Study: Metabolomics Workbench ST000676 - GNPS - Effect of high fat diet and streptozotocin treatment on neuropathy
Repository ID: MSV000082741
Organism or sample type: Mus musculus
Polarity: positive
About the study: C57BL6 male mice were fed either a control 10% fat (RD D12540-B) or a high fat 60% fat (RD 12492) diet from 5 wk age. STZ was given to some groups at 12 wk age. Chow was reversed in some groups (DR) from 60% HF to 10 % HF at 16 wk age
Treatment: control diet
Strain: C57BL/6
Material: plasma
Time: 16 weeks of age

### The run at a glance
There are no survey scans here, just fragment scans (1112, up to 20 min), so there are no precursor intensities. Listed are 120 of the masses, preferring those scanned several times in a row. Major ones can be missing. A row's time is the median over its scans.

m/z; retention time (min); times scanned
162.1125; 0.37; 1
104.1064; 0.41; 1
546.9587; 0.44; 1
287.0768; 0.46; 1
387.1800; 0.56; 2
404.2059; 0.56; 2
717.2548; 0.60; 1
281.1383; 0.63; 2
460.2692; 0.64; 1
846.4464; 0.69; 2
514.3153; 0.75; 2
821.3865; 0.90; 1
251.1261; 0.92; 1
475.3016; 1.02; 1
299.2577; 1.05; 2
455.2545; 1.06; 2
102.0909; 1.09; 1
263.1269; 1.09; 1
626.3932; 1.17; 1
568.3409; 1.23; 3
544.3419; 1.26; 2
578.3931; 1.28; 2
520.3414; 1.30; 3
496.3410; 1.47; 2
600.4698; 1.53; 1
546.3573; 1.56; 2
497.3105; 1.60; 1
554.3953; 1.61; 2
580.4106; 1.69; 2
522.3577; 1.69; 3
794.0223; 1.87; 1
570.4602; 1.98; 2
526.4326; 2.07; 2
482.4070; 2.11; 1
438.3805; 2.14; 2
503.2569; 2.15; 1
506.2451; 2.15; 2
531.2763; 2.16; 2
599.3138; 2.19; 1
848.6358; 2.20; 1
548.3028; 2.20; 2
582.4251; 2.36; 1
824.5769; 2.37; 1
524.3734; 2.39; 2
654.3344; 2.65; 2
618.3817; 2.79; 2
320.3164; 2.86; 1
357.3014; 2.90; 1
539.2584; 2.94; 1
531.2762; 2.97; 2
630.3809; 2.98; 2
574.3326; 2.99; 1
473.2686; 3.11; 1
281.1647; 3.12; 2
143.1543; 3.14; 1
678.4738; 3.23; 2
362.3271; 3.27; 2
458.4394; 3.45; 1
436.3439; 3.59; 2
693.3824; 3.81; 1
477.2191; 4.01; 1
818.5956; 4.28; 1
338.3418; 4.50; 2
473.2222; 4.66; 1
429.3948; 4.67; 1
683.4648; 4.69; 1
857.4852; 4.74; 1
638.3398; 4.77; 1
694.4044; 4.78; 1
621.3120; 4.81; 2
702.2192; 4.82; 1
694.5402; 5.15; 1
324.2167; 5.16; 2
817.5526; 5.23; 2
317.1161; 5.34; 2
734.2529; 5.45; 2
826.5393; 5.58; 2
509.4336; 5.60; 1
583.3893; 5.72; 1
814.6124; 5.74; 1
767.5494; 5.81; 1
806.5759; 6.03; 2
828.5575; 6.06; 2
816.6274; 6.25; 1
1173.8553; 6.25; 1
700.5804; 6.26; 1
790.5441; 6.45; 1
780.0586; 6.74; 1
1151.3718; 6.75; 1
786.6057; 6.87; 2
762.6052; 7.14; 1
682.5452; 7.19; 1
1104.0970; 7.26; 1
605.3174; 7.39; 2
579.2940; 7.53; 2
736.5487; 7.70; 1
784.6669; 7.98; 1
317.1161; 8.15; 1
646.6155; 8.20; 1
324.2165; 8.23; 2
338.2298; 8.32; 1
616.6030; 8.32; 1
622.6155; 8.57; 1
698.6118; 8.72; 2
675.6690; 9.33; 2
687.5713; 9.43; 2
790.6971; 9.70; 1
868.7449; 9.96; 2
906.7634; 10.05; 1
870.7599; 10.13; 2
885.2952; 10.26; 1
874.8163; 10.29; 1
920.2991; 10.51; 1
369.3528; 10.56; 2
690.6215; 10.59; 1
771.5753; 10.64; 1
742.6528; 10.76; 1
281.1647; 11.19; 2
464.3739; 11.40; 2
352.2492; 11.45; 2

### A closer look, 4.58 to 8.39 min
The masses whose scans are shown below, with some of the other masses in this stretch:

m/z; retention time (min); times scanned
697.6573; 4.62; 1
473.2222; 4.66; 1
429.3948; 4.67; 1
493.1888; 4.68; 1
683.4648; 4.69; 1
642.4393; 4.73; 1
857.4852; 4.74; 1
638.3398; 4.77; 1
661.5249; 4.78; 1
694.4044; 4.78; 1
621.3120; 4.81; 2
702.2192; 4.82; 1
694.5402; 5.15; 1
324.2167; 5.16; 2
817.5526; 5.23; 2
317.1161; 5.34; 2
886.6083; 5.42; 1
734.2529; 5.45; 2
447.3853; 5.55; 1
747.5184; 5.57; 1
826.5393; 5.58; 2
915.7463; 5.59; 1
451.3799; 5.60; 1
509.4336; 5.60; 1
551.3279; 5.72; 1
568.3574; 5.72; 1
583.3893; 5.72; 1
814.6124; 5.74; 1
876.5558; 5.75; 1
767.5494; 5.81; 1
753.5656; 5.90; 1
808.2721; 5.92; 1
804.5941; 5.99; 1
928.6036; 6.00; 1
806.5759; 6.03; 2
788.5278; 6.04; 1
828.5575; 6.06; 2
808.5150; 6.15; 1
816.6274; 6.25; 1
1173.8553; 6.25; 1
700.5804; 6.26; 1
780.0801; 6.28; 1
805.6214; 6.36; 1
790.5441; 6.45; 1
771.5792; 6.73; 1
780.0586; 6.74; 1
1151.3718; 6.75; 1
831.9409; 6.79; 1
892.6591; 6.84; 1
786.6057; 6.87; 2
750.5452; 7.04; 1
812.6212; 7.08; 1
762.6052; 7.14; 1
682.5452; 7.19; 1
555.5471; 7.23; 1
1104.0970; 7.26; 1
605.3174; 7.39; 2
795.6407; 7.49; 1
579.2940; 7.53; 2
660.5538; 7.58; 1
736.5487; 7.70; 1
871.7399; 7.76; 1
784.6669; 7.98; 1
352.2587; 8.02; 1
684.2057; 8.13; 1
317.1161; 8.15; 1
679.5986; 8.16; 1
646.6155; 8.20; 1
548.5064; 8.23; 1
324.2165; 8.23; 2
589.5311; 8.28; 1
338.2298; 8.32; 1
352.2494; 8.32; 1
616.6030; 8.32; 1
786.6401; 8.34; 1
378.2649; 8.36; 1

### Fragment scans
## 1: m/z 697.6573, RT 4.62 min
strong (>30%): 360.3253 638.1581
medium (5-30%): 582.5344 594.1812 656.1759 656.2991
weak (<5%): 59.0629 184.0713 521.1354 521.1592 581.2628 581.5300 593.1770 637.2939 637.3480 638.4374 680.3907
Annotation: Ion formula C44H86N2NaO2+; adduct and structure open. Another ion of the same compound would help confirm this.

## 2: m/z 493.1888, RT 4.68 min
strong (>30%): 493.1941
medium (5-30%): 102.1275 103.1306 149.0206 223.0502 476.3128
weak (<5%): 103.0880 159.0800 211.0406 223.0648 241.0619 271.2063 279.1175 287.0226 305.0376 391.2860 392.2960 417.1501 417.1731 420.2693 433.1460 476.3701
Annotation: Ion formula probably C25H35O6P2+. This scan alone may not settle the call.

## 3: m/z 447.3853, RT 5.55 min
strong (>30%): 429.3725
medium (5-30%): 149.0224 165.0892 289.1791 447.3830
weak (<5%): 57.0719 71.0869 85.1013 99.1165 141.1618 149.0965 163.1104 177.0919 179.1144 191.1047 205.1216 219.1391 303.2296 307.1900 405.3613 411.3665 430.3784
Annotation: Tentatively Tocopherylquinone, CC1=C(C)C(=O)C(CCC(C)(O)CCCC(C)CCCC(C)CCCC(C)C)=C(C)C1=O or a related isomer (C29H50O3, [M+H]+).
Fragment ions: 447.3830 C29H51O3+ (precursor) | 429.3725 C29H49O2+ (H2O lost) | 165.0892 C10H13O2+

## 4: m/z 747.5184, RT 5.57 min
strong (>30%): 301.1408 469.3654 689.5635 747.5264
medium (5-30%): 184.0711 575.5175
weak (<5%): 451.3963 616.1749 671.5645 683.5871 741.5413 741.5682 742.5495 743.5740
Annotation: Ion formula probably C40H76O10P+. Another ion of the same compound would help confirm this.
Fragment ions: 469.3654 C24H54O6P+

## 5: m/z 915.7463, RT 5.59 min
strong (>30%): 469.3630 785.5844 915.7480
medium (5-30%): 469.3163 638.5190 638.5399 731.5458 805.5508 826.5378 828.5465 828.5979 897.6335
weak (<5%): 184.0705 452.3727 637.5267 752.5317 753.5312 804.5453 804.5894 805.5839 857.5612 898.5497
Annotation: Comes out with scan 3, and the two masses fit one molecule, C29H50O3, as [M+H]+ there and [2M+Na]+ here. The ion is then C58H100NaO6+.

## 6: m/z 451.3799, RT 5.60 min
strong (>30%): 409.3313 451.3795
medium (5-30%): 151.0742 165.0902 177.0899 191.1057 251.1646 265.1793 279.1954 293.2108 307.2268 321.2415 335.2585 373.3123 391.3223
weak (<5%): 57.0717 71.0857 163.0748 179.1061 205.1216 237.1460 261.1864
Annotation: Ranked ion formulas (unconfirmed): C28H51O4+, score 0.73. If C28H51O4+: peaks explained: 409.3313 C25H45O4+, 391.3223 C25H43O3+, 373.3123 C25H41O2+, 335.2585 C21H35O3+, 321.2415 C20H33O3+, 307.2268 C19H31O3+, 293.2108 C18H29O3+, 279.1954 C17H27O3+, 265.1793 C16H25O3+, 251.1646 C15H23O3+, 237.1460 C14H21O3+, 205.1216 C13H17O2+, 191.1057 C12H15O2+, 179.1061 C11H15O2+, 177.0899 C11H13O2+, 165.0902 C10H13O2+, 163.0748 C10H11O2+, 151.0742 C9H11O2+, 71.0857 C5H11+. Losses from the precursor: C3H6 to 409.3313.

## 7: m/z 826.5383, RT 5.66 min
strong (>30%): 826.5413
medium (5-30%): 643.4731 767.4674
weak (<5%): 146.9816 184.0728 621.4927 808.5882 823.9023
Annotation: C46H78NNaO8P+; most likely C46H78NO8P as [M+Na]+. No structure assigned. Class: Glycerophospholipids. This scan alone may not settle the call.
Fragment ions: 826.5413 C46H78NNaO8P+ (precursor) | 767.4674 C43H69NaO8P+ (C3H9N lost)

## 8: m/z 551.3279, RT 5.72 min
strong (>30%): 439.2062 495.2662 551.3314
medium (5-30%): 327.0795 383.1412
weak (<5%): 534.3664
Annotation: Tentatively bis(2,4-ditert-butylphenyl) phenyl phosphate, CC(C)(C)c1ccc(OP(=O)(Oc2ccccc2)Oc2ccc(C(C)(C)C)cc2C(C)(C)C)c(C(C)(C)C)c1 (C34H47O4P, [M+H]+). Class: Organic phosphoric acids and derivatives.
Structure candidates for C34H47O4P [M+H]+, most likely first: bis(2,4-ditert-butylphenyl) phenyl phosphate, CC(C)(C)c1ccc(OP(=O)(Oc2ccccc2)Oc2ccc(C(C)(C)C)cc2C(C)(C)C)c(C(C)(C)C)c1, p=0.55 | other, p=0.45
Fragment ions: 551.3314 C34H48O4P+ (precursor) | 495.2662 C30H40O4P+ (C4H8 lost) | 439.2062 C26H32O4P+ | 383.1412 C22H24O4P+ | 327.0795 C18H16O4P+

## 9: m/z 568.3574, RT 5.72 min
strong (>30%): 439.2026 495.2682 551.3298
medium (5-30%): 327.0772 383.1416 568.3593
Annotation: Comes out with scan 8, and together they fit one molecule, C34H47O4P, as [M+H]+ there and [M+NH4]+ here. That would make the ion C34H51NO4P+.
Structure candidates for C34H47O4P [M+NH4]+, most likely first: bis(2,4-ditert-butylphenyl) phenyl phosphate, CC(C)(C)c1ccc(OP(=O)(Oc2ccccc2)Oc2ccc(C(C)(C)C)cc2C(C)(C)C)c(C(C)(C)C)c1, p=0.22 | CC(C)(C)c1ccc(OP(=O)(Oc2ccc(C(C)(C)C)cc2)Oc2ccc(C(C)(C)C)cc2C(C)(C)C)cc1 (in silico), p=0.12 | other, p=0.66
Fragment ions: 568.3593 C34H51NO4P+ (precursor) | 551.3298 C34H48O4P+ (NH3 lost) | 495.2682 C30H40O4P+ (C4H11N lost) | 439.2026 C26H32O4P+ | 383.1416 C22H24O4P+ | 327.0772 C18H16O4P+

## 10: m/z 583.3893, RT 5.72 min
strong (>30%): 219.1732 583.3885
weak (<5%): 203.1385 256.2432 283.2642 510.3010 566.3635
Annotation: Ion formula probably C33H51N4O5+.
Structure candidates for C33H47N3O5 [M+NH4]+, most likely first: CC(C)(C)c1cc(Cn2c(=O)[nH]c(=O)n(Cc3cc(C(C)(C)C)c(O)c(C(C)(C)C)c3)c2=O)cc(C(C)(C)C)c1O, p=0.28 | other, p=0.72
Fragment ions: 583.3885 C33H51N4O5+ (precursor) | 219.1732 C15H23O+

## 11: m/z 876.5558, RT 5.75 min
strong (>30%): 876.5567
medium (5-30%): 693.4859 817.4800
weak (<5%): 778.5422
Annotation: C50H80NNaO8P+; most likely C50H80NO8P as [M+Na]+. No structure assigned. Class: Glycerophospholipids. This scan alone may not settle the call.
Fragment ions: 876.5567 C50H80NNaO8P+ (precursor) | 817.4800 C47H71NaO8P+ (C3H9N lost)

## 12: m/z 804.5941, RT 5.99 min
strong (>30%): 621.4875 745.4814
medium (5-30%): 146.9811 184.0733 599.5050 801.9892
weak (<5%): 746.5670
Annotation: Ion formula probably C47H83NO7P+. The call may need more than this one scan.
Fragment ions: 599.5050 C39H67O4+

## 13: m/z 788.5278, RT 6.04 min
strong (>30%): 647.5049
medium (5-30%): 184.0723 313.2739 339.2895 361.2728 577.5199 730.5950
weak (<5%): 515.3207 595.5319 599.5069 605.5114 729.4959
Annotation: Ion formula C45H75NO8P+; adduct and structure open.
Fragment ions: 647.5049 C43H67O4+ | 577.5199 C37H69O4+ | 361.2728 C23H37O3+ | 339.2895 C21H39O3+ | 313.2739 C19H37O3+ | 184.0723 C5H15NO4P+

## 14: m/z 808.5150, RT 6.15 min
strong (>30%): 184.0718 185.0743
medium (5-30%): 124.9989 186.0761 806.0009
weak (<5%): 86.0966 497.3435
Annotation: [M+H]+ of PS 38:6, C44H74NO10P.
Fragment ions: 184.0718 C5H15NO4P+ | 124.9989 C2H6O4P+

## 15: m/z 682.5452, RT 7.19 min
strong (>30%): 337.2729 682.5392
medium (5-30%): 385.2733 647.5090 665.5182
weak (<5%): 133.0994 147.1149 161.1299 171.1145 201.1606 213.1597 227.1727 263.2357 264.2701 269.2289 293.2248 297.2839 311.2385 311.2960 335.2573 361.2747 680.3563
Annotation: diacylglycerol; DG 18:2_22:6; C43H68O5; [M+NH4]+.
Fragment ions: 682.5392 C43H72NO5+ (precursor) | 665.5182 C43H69O5+ (NH3 lost) | 385.2733 C25H37O3+ | 337.2729 C21H37O3+ | 311.2385 C22H31O+ | 293.2248 C22H29+

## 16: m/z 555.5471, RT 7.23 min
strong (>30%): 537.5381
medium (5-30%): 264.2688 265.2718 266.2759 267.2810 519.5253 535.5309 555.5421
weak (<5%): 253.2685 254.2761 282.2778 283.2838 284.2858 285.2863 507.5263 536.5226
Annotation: Formula only (level 4): C34H70N2O3, [M+H]+.
Fragment ions: 555.5421 C34H71N2O3+ (precursor) | 537.5381 C34H69N2O2+ (H2O lost) | 519.5253 C34H67N2O+ (2 H2O lost) | 264.2688 C18H34N+

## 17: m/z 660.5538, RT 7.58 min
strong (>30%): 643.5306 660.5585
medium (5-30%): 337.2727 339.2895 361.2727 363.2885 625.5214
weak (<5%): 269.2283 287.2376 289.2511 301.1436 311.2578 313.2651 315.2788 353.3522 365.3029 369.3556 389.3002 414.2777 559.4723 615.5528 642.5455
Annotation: C41H74NO5+; most likely C41H70O5 as [M+NH4]+. No structure assigned. Class: Glycerolipids.
Fragment ions: 660.5585 C41H74NO5+ (precursor) | 643.5306 C41H71O5+ (NH3 lost) | 642.5455 C41H72NO4+ (H2O lost) | 625.5214 C41H69O4+ (H2O + NH3 lost) | 389.3002 C25H41O3+ | 363.2885 C23H39O3+ | 361.2727 C23H37O3+ | 339.2895 C21H39O3+ | 337.2727 C21H37O3+ | 311.2578 C19H35O3+ | 287.2376 C20H31O+

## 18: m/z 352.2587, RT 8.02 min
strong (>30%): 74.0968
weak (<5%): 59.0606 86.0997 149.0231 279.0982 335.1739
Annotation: Ranked ion formulas (unconfirmed): C19H34N3O3+, score 0.15. Low-mass fragments fit 74.0968 C4H12N+.

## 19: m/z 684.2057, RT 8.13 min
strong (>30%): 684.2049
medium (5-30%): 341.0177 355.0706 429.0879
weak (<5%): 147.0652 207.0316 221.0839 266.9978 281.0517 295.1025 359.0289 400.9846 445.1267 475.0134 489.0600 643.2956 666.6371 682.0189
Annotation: Reads as siloxane background ion.

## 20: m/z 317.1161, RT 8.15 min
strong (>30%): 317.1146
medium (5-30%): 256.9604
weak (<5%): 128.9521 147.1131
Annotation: Ion formula probably C16H22KO4+. Another ion of the same compound would help confirm this.

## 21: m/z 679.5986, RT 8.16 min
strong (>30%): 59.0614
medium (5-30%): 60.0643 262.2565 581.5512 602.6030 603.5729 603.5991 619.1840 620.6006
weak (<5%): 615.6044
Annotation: Ion formula C41H79N2O5+; adduct and structure open. Another ion of the same compound would help confirm this.
Fragment ions: 620.6006 C40H78NO3+ (CHNO2 lost) | 603.5729 C40H75O3+ (CH4N2O2 lost) | 581.5512 C37H73O4+ (C4H6N2O lost) | 59.0614 C2H7N2+

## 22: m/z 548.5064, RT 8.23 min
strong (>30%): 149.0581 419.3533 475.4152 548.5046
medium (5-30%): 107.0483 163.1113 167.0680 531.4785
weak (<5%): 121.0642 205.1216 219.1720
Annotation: Likely Irganox 1076, CCCCCCCCCCCCCCCCCCOC(=O)CCc1cc(C(C)(C)C)c(O)c(C(C)(C)C)c1 or a close isomer (C35H62O3, [M+NH4]+). Class: Fatty Acyls.
Fragment ions: 548.5046 C35H66NO3+ (precursor) | 531.4785 C35H63O3+ (NH3 lost) | 475.4152 C31H55O3+ (C4H11N lost) | 419.3533 C27H47O3+ | 167.0680 C9H11O3+ | 163.1113 C11H15O+ | 149.0581 C9H9O2+ | 107.0483 C7H7O+

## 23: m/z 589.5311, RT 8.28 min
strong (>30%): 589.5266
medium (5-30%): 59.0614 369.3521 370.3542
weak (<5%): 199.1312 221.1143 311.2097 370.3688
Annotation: Ranked ion formulas (unconfirmed): C37H69N2O3+, score 0.39. Low-mass fragments fit 59.0614 C2H7N2+.

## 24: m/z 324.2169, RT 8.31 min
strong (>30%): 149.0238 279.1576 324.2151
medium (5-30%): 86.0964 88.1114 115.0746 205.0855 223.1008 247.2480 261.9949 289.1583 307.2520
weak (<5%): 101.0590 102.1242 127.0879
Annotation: Ranked ion formulas (unconfirmed): C18H30NO4+, score 0.38. Losses from the precursor: C2H7N to 279.1576. Low-mass fragments fit 88.1114 C5H14N+, 86.0964 C5H12N+.

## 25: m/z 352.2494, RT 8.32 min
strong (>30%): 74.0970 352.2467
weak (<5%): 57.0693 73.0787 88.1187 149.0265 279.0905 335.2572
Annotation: Ion formula C20H34NO4+; adduct and structure open. This scan alone may not settle the call.
Fragment ions: 352.2467 C20H34NO4+ (precursor) | 74.0970 C4H12N+

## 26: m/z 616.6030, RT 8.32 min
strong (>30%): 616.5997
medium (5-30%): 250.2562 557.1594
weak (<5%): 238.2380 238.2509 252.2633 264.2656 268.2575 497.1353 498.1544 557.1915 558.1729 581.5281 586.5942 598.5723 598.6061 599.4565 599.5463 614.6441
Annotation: Ion formula C41H78NO2+; adduct and structure open. Another ion of the same compound would help confirm this.

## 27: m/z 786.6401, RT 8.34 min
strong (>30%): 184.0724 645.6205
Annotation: Ion formula probably C45H89NO7P+. This scan alone may not settle the call.
Fragment ions: 645.6205 C43H81O3+ | 184.0724 C5H15NO4P+

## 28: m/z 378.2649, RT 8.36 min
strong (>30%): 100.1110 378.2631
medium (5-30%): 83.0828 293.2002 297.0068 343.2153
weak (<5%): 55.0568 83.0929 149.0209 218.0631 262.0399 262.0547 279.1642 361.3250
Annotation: Ranked ion formulas (unconfirmed): C22H36NO4+, score 0.21. Low-mass fragments fit 100.1110 C6H14N+.

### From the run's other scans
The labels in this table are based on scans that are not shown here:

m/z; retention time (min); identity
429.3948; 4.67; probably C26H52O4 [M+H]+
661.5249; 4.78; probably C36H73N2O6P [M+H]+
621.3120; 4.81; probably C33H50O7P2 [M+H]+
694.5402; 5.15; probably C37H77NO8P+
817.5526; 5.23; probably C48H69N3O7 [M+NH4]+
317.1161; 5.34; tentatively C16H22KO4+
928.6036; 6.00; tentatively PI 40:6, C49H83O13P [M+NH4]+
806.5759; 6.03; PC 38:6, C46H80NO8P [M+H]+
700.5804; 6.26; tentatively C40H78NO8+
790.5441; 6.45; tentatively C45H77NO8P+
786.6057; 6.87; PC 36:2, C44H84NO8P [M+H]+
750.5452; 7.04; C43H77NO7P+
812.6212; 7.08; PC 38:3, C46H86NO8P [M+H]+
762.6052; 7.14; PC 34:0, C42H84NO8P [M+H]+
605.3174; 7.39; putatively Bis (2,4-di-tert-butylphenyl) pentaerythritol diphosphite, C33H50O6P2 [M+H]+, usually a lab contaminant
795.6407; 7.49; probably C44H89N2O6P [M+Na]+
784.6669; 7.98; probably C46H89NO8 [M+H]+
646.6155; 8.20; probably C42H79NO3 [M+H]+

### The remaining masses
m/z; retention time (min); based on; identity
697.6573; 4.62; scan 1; probably C44H86N2NaO2+
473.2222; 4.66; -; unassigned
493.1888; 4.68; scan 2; tentatively C25H35O6P2+
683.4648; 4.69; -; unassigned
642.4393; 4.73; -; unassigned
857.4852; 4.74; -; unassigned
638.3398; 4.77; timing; probably [M+NH4]+ of the molecule that gives 621.3120 (C33H50O7P2)
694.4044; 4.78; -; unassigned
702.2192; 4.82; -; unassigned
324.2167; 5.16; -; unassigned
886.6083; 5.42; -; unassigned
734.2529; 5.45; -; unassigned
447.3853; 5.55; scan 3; tentatively Tocopherylquinone or an isomer, C29H50O3 [M+H]+
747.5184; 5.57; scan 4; tentatively C40H76O10P+
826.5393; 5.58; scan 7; probably C46H78NO8P [M+Na]+
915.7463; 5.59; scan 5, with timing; probably [2M+Na]+ of the molecule that gives 447.3853 (tentatively Tocopherylquinone or an isomer)
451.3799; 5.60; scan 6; unassigned
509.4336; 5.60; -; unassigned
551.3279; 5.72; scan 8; tentatively bis(2,4-ditert-butylphenyl) phenyl phosphate, C34H47O4P [M+H]+, usually a lab contaminant
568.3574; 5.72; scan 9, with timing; probably [M+NH4]+ of the molecule that gives 551.3279 (tentatively bis(2,4-ditert-butylphenyl) phenyl phosphate), usually a lab contaminant
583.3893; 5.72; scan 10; tentatively C33H51N4O5+
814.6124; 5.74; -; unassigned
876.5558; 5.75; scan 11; probably C50H80NO8P [M+Na]+
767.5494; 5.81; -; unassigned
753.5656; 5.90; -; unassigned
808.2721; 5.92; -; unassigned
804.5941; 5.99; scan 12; tentatively C47H83NO7P+
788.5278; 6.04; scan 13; C45H75NO8P+
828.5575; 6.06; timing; probably [M+Na]+ of the molecule that gives 806.5759 (PC 38:6)
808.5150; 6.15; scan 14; PS 38:6, C44H74NO10P [M+H]+
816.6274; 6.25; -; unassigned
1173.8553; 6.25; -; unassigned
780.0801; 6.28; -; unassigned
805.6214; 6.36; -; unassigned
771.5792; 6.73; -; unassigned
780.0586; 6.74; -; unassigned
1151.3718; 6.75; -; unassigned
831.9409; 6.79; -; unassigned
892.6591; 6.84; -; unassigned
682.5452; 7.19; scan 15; DG 18:2_22:6, C43H68O5 [M+NH4]+
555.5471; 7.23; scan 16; probably C34H70N2O3 [M+H]+
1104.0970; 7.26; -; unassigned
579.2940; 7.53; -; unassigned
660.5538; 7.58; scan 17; probably C41H70O5 [M+NH4]+
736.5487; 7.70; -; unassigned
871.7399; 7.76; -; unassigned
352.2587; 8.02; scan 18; unassigned
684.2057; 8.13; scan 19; probably a siloxane background ion
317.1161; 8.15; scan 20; tentatively C16H22KO4+
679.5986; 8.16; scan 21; probably C41H79N2O5+
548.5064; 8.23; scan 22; likely Irganox 1076 or an isomer, C35H62O3 [M+NH4]+, usually a lab contaminant
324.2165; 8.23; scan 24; unassigned
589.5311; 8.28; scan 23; unassigned
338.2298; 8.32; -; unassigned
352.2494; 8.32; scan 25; probably C20H34NO4+
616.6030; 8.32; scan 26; probably C41H78NO2+
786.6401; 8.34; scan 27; tentatively C45H89NO7P+
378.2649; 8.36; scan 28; unassigned

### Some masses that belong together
- At 4.81 min, 2 masses probably come from one molecule, C33H50O7P2: 621.3120 [M+H]+ and 638.3398 [M+NH4]+.
- At 5.55 min, 2 masses probably come from one molecule, tentatively Tocopherylquinone or an isomer (C29H50O3): 447.3853 [M+H]+ and 915.7463 [2M+Na]+.
- At 5.72 min, 2 masses probably come from one molecule, tentatively bis(2,4-ditert-butylphenyl) phenyl phosphate (C34H47O4P), usually a lab contaminant: 551.3279 [M+H]+ and 568.3574 [M+NH4]+.
- At 6.03 min, 2 masses probably come from one molecule, PC 38:6 (C46H80NO8P): 806.5759 [M+H]+ and 828.5575 [M+Na]+.